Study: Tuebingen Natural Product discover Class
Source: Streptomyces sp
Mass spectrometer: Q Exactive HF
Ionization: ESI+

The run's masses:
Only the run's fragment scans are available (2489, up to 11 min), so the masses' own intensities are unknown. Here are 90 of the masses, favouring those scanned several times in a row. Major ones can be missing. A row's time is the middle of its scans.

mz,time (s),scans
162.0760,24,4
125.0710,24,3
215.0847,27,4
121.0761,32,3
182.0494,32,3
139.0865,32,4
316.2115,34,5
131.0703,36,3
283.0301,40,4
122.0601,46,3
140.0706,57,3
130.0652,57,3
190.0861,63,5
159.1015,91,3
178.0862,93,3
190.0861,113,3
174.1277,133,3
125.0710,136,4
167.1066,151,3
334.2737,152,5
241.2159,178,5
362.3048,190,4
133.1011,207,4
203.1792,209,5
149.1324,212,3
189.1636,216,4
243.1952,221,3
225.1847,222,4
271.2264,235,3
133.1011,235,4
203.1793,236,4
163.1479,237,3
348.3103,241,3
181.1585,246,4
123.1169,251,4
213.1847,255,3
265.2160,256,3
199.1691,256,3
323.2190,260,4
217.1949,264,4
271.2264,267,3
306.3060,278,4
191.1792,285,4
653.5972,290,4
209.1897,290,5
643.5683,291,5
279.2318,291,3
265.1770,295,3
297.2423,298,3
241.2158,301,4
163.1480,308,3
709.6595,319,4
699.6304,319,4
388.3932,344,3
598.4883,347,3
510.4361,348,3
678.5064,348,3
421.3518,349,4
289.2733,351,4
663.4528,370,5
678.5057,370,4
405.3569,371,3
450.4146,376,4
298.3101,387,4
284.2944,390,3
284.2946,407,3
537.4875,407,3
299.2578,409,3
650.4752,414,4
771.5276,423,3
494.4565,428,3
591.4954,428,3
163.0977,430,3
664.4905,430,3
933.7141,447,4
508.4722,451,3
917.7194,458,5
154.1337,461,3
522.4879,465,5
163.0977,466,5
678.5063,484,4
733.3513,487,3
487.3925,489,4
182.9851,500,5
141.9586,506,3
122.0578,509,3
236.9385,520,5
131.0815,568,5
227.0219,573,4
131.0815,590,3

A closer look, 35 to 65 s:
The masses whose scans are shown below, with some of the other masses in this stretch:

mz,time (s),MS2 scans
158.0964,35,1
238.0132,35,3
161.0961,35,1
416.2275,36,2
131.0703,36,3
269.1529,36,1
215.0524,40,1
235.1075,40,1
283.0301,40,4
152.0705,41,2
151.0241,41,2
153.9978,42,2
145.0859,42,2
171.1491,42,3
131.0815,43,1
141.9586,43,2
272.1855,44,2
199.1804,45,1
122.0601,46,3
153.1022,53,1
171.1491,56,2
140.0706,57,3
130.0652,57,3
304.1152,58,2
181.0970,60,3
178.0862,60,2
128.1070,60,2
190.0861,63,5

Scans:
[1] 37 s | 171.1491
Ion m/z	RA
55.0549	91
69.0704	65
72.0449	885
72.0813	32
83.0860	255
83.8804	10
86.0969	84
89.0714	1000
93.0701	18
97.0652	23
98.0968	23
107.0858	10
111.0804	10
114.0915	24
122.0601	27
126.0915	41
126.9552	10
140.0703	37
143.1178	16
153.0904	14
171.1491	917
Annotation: Ion C9H19N2O+, likely [M+H]+ of C9H18N2O; structure open.
Peak assignments:
55.0549 C4H7+
69.0704 C5H9+
72.0449 C3H6NO+ (loss of C6H13N)
83.0860 C6H11+ (loss of C3H8N2O)
86.0969 C5H12N+ (loss of C4H7NO)
89.0714 C3H9N2O+ (loss of C6H10)
126.0915 C7H12NO+ (loss of C2H7N)
171.1491 C9H19N2O+ (precursor)
Possible structures for C9H18N2O [M+H]+ (probability):
3-Cyclohexyl-1,1-dimethylurea, CN(C)C(=O)NC1CCCCC1 38%
something else 62%

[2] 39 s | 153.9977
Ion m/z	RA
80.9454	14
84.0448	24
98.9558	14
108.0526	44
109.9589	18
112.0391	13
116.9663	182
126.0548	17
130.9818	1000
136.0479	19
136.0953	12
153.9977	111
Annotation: Reads as inorganic or metal-containing ion.

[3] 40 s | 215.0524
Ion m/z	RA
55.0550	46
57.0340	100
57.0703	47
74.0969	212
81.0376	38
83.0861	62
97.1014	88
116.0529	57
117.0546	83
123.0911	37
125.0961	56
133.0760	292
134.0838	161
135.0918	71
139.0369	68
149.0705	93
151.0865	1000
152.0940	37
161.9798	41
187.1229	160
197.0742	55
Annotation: Fragments with one fitting formula: 117.0546 C5H9O3+, 57.0340 C3H5O+.

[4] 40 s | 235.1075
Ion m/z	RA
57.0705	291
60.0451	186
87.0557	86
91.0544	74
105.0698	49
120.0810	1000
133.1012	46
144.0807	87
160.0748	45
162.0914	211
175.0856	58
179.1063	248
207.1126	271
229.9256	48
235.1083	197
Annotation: Ion C12H15N2O3+, likely [M+H]+ of C12H14N2O3; structure open. Class: Carboxylic acids and derivatives.
Peak assignments:
57.0705 C4H9+
60.0451 C2H6NO+
87.0557 C3H7N2O+
91.0544 C7H7+
105.0698 C8H9+
120.0810 C8H10N+
133.1012 C10H13+
144.0807 C10H10N+ (loss of C2H5NO3)
162.0914 C10H12NO+ (loss of C2H3NO2)
179.1063 C11H15O2+ (loss of CN2O)
207.1126 C11H15N2O2+ (loss of CO)
235.1083 C12H15N2O3+ (precursor)
Possible structures (probability):
CYCLO(-PHE-SER), O=C1NC(Cc2ccccc2)C(=O)NC1CO as [M+H]+ 39%
cyclo(L-Tyr-Ala), CC1NC(=O)C(Cc2ccc(O)cc2)NC1=O as [M+H]+ 4%
Ser-phe, NC(CO)C(=O)NC(Cc1ccccc1)C(=O)O as [M+H-H2O]+ 4%
something else 53%

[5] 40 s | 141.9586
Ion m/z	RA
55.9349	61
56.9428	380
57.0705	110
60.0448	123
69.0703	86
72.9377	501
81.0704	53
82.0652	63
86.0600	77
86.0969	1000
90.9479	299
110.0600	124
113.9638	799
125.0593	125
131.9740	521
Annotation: Reads as inorganic or metal-containing ion.

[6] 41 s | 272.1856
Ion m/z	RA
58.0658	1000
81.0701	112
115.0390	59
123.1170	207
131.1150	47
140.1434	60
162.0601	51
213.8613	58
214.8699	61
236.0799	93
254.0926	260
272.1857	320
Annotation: Ion C14H26NO4+, likely [M+H]+ of C14H25NO4; structure open. Class: Fatty Acyls.
Peak assignments:
58.0658 C3H8N+
81.0701 C6H9+
115.0390 C5H7O3+
123.1170 C9H15+
140.1434 C9H18N+
272.1857 C14H26NO4+ (precursor)
Possible structures for C14H25NO4 [M+H]+ (probability):
COC(=O)CCC(=O)OC1CC(C)(C)NC(C)(C)C1 25%
CC1(C)CC(OC(=O)CCCC(=O)O)CC(C)(C)N1 23%
CC(CC(=O)OC1CC(C)(C)NC(C)(C)C1)C(=O)O 4%
something else 48%

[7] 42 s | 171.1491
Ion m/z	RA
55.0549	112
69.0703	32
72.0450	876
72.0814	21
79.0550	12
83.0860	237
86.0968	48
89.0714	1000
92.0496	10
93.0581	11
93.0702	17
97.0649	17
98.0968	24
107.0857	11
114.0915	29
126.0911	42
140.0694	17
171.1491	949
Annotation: Ion C9H19N2O+, likely [M+H]+ of C9H18N2O; structure open.
Peak assignments:
55.0549 C4H7+
72.0450 C3H6NO+ (loss of C6H13N)
83.0860 C6H11+ (loss of C3H8N2O)
86.0968 C5H12N+ (loss of C4H7NO)
89.0714 C3H9N2O+ (loss of C6H10)
126.0911 C7H12NO+ (loss of C2H7N)
171.1491 C9H19N2O+ (precursor)
Possible structures for C9H18N2O [M+H]+ (probability):
3-Cyclohexyl-1,1-dimethylurea, CN(C)C(=O)NC1CCCCC1 38%
something else 62%

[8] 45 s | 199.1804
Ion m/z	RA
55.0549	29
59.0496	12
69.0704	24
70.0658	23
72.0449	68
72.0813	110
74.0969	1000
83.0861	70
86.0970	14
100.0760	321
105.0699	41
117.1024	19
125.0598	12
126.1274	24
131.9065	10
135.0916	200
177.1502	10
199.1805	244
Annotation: Ion C11H23N2O+, likely [M+H]+ of C11H22N2O; structure open. Class: Organic carbonic acids and derivatives.
Peak assignments:
72.0449 C3H6NO+
72.0813 C4H10N+
74.0969 C4H12N+
83.0861 C6H11+
100.0760 C5H10NO+ (loss of C6H13N)
105.0699 C8H9+
199.1805 C11H23N2O+ (precursor)
Possible structures for C11H22N2O [M+H]+ (probability):
3-cyclohexyl-1,1-diethylurea, CCN(CC)C(=O)NC1CCCCC1 41%
something else 59%

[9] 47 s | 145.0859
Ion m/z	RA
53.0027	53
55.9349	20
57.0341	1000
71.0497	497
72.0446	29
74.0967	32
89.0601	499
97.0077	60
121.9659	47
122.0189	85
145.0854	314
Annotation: Ion formula C7H13O3+; adduct and structure open.
Peak assignments:
53.0027 C3HO+
57.0341 C3H5O+ (loss of C4H8O2)
71.0497 C4H7O+ (loss of C3H6O2)
89.0601 C4H9O2+ (loss of C3H4O)
145.0854 C7H13O3+ (precursor)

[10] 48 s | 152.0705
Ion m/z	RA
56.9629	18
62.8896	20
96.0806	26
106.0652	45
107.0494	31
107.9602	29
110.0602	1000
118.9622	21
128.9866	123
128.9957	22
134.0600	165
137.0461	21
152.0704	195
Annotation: Ion formula C8H10NO2+; adduct and structure open.
Peak assignments:
106.0652 C7H8N+ (loss of CH2O2)
110.0602 C6H8NO+ (loss of C2H2O)
134.0600 C8H8NO+ (loss of H2O)
152.0704 C8H10NO2+ (precursor)

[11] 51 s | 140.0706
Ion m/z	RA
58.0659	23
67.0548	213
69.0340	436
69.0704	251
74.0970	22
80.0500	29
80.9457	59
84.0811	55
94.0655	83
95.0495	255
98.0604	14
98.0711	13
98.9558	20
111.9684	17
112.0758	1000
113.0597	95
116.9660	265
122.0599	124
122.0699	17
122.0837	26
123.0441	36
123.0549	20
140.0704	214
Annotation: Ion formula C7H10NO2+; adduct and structure open.
Peak assignments:
67.0548 C5H7+ (loss of C2H3NO2)
69.0340 C4H5O+ (loss of C3H5NO)
69.0704 C5H9+ (loss of C2HNO2)
84.0811 C5H10N+ (loss of C2O2)
94.0655 C6H8N+ (loss of CH2O2)
95.0495 C6H7O+ (loss of CH3NO)
112.0758 C6H10NO+ (loss of CO)
113.0597 C6H9O2+ (loss of HCN)
122.0599 C7H8NO+ (loss of H2O)
140.0704 C7H10NO2+ (precursor)
Possible structures (probability):
5-methyl-6-oxopiperidine-2-carboxylic acid, CC1CCC(C(=O)O)NC1=O as [M+H-H2O]+ 5%
3,5-dimethyl-3H-pyridine-2,6-dione, CC1=CC(C)C(=O)NC1=O as [M+H]+ 3%
CCC1=C(C)C(=O)NC1=O as [M+H]+ 3%
something else 89%

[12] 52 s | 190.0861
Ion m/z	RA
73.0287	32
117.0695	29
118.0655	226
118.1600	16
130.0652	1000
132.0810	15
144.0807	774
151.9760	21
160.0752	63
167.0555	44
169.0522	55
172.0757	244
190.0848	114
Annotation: Ion C11H12NO2+, likely [M+H]+ of C11H11NO2; structure open. Class: Indoles and derivatives.
Peak assignments:
118.0655 C8H8N+ (loss of C3H4O2)
130.0652 C9H8N+ (loss of C2H4O2)
144.0807 C10H10N+ (loss of CH2O2)
160.0752 C10H10NO+ (loss of CH2O)
172.0757 C11H10NO+ (loss of H2O)
190.0848 C11H12NO2+ (precursor)
Possible structures for C11H11NO2 [M+H]+ (probability):
2-hydroxy-3-(1H-indol-3-yl)propanal, O=CC(O)Cc1c[nH]c2ccccc12 25%
2-hydroxy-3-(1H-indol-2-yl)propanal, O=CC(O)Cc1cc2ccccc2[nH]1 5%
something else 70%

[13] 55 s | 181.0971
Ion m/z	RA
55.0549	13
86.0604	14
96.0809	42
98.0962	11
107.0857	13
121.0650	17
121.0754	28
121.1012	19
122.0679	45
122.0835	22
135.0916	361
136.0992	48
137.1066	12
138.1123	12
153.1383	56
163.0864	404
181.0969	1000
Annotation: Ion formula C9H13N2O2+; adduct and structure open.
Peak assignments:
96.0809 C6H10N+ (loss of C3H3NO2)
121.0650 C8H9O+ (loss of CH4N2O)
121.0754 C7H9N2+ (loss of C2H4O2)
135.0916 C8H11N2+ (loss of CH2O2)
136.0992 C8H12N2+•
163.0864 C9H11N2O+ (loss of H2O)
181.0969 C9H13N2O2+ (precursor)

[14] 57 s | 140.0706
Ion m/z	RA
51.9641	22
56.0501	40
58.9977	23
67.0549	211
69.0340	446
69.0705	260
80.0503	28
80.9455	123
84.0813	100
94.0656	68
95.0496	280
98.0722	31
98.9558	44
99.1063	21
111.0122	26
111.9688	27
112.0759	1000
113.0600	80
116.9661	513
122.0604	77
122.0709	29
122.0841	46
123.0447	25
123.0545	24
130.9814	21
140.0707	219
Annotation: Ion formula C7H10NO2+; adduct and structure open.
Peak assignments:
67.0549 C5H7+ (loss of C2H3NO2)
69.0340 C4H5O+ (loss of C3H5NO)
69.0705 C5H9+ (loss of C2HNO2)
84.0813 C5H10N+ (loss of C2O2)
94.0656 C6H8N+ (loss of CH2O2)
95.0496 C6H7O+ (loss of CH3NO)
112.0759 C6H10NO+ (loss of CO)
113.0600 C6H9O2+ (loss of HCN)
122.0604 C7H8NO+ (loss of H2O)
140.0707 C7H10NO2+ (precursor)
Possible structures (probability):
5-methyl-6-oxopiperidine-2-carboxylic acid, CC1CCC(C(=O)O)NC1=O as [M+H-H2O]+ 5%
3,5-dimethyl-3H-pyridine-2,6-dione, CC1=CC(C)C(=O)NC1=O as [M+H]+ 3%
CCC1=C(C)C(=O)NC1=O as [M+H]+ 3%
something else 89%

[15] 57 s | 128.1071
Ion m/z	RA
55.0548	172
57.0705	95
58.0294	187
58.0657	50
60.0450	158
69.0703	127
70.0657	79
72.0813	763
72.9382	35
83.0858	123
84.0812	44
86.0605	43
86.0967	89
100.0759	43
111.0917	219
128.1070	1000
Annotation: Ion formula C7H14NO+; adduct and structure open.
Peak assignments:
55.0548 C4H7+ (loss of C3H7NO)
57.0705 C4H9+ (loss of C3H5NO)
58.0294 C2H4NO+ (loss of C5H10)
58.0657 C3H8N+ (loss of C4H6O)
60.0450 C2H6NO+ (loss of C5H8)
69.0703 C5H9+ (loss of C2H5NO)
70.0657 C4H8N+ (loss of C3H6O)
72.0813 C4H10N+ (loss of C3H4O)
83.0858 C6H11+ (loss of CH3NO)
84.0812 C5H10N+ (loss of C2H4O)
86.0605 C4H8NO+ (loss of C3H6)
86.0967 C5H12N+ (loss of C2H2O)
100.0759 C5H10NO+ (loss of C2H4)
128.1070 C7H14NO+ (precursor)

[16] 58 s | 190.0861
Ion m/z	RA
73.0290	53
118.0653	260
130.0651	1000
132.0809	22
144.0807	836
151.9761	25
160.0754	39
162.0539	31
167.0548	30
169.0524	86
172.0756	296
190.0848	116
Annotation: Ion C11H12NO2+, likely [M+H]+ of C11H11NO2; structure open. Class: Indoles and derivatives.
Peak assignments:
73.0290 C3H5O2+
118.0653 C8H8N+ (loss of C3H4O2)
130.0651 C9H8N+ (loss of C2H4O2)
144.0807 C10H10N+ (loss of CH2O2)
172.0756 C11H10NO+ (loss of H2O)
190.0848 C11H12NO2+ (precursor)
Possible structures for C11H11NO2 [M+H]+ (probability):
2-hydroxy-3-(1H-indol-3-yl)propanal, O=CC(O)Cc1c[nH]c2ccccc12 25%
2-hydroxy-3-(1H-indol-2-yl)propanal, O=CC(O)Cc1cc2ccccc2[nH]1 5%
something else 70%

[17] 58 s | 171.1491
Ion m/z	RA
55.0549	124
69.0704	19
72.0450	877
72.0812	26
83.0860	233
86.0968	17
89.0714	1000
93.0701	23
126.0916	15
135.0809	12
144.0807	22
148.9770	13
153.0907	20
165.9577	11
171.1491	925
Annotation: Ion C9H19N2O+, likely [M+H]+ of C9H18N2O; structure open.
Peak assignments:
55.0549 C4H7+
72.0450 C3H6NO+ (loss of C6H13N)
83.0860 C6H11+ (loss of C3H8N2O)
89.0714 C3H9N2O+ (loss of C6H10)
171.1491 C9H19N2O+ (precursor)
Possible structures for C9H18N2O [M+H]+ (probability):
3-Cyclohexyl-1,1-dimethylurea, CN(C)C(=O)NC1CCCCC1 28%
something else 72%

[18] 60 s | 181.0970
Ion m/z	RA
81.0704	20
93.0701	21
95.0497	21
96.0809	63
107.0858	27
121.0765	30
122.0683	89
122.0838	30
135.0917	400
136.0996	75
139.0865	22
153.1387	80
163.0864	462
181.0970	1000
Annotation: Ion formula C9H13N2O2+; adduct and structure open.
Peak assignments:
81.0704 C6H9+
93.0701 C7H9+ (loss of C2H4N2O2)
95.0497 C6H7O+ (loss of C3H6N2O)
96.0809 C6H10N+ (loss of C3H3NO2)
107.0858 C8H11+ (loss of CH2N2O2)
121.0765 C7H9N2+ (loss of C2H4O2)
135.0917 C8H11N2+ (loss of CH2O2)
136.0996 C8H12N2+•
139.0865 C7H11N2O+ (loss of C2H2O)
163.0864 C9H11N2O+ (loss of H2O)
181.0970 C9H13N2O2+ (precursor)

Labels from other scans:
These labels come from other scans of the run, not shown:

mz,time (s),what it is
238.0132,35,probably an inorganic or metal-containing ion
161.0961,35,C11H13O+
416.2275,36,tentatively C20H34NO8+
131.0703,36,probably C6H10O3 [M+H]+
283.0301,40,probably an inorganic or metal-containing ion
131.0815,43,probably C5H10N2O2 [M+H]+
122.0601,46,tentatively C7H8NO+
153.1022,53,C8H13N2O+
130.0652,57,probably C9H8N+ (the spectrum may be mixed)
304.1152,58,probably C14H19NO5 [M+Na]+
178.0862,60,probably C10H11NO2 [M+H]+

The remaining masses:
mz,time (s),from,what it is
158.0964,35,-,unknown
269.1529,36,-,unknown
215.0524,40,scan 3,unknown
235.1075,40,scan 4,probably C12H14N2O3 [M+H]+
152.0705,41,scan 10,C8H10NO2+
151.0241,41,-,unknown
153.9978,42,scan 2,probably an inorganic or metal-containing ion
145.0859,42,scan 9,C7H13O3+
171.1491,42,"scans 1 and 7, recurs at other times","probably C9H18N2O [M+H]+ (perhaps background, or a peak's tail)"
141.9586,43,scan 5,probably an inorganic or metal-containing ion
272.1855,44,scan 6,probably C14H25NO4 [M+H]+
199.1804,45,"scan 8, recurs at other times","probably C11H22N2O [M+H]+ (perhaps background, or a peak's tail)"
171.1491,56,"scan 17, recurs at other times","probably C9H18N2O [M+H]+ (perhaps background, or a peak's tail)"
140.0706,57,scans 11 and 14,C7H10NO2+
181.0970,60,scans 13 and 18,C9H13N2O2+
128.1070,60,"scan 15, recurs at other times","C7H14NO+ (perhaps background, or a peak's tail)"
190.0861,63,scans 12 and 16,probably C11H11NO2 [M+H]+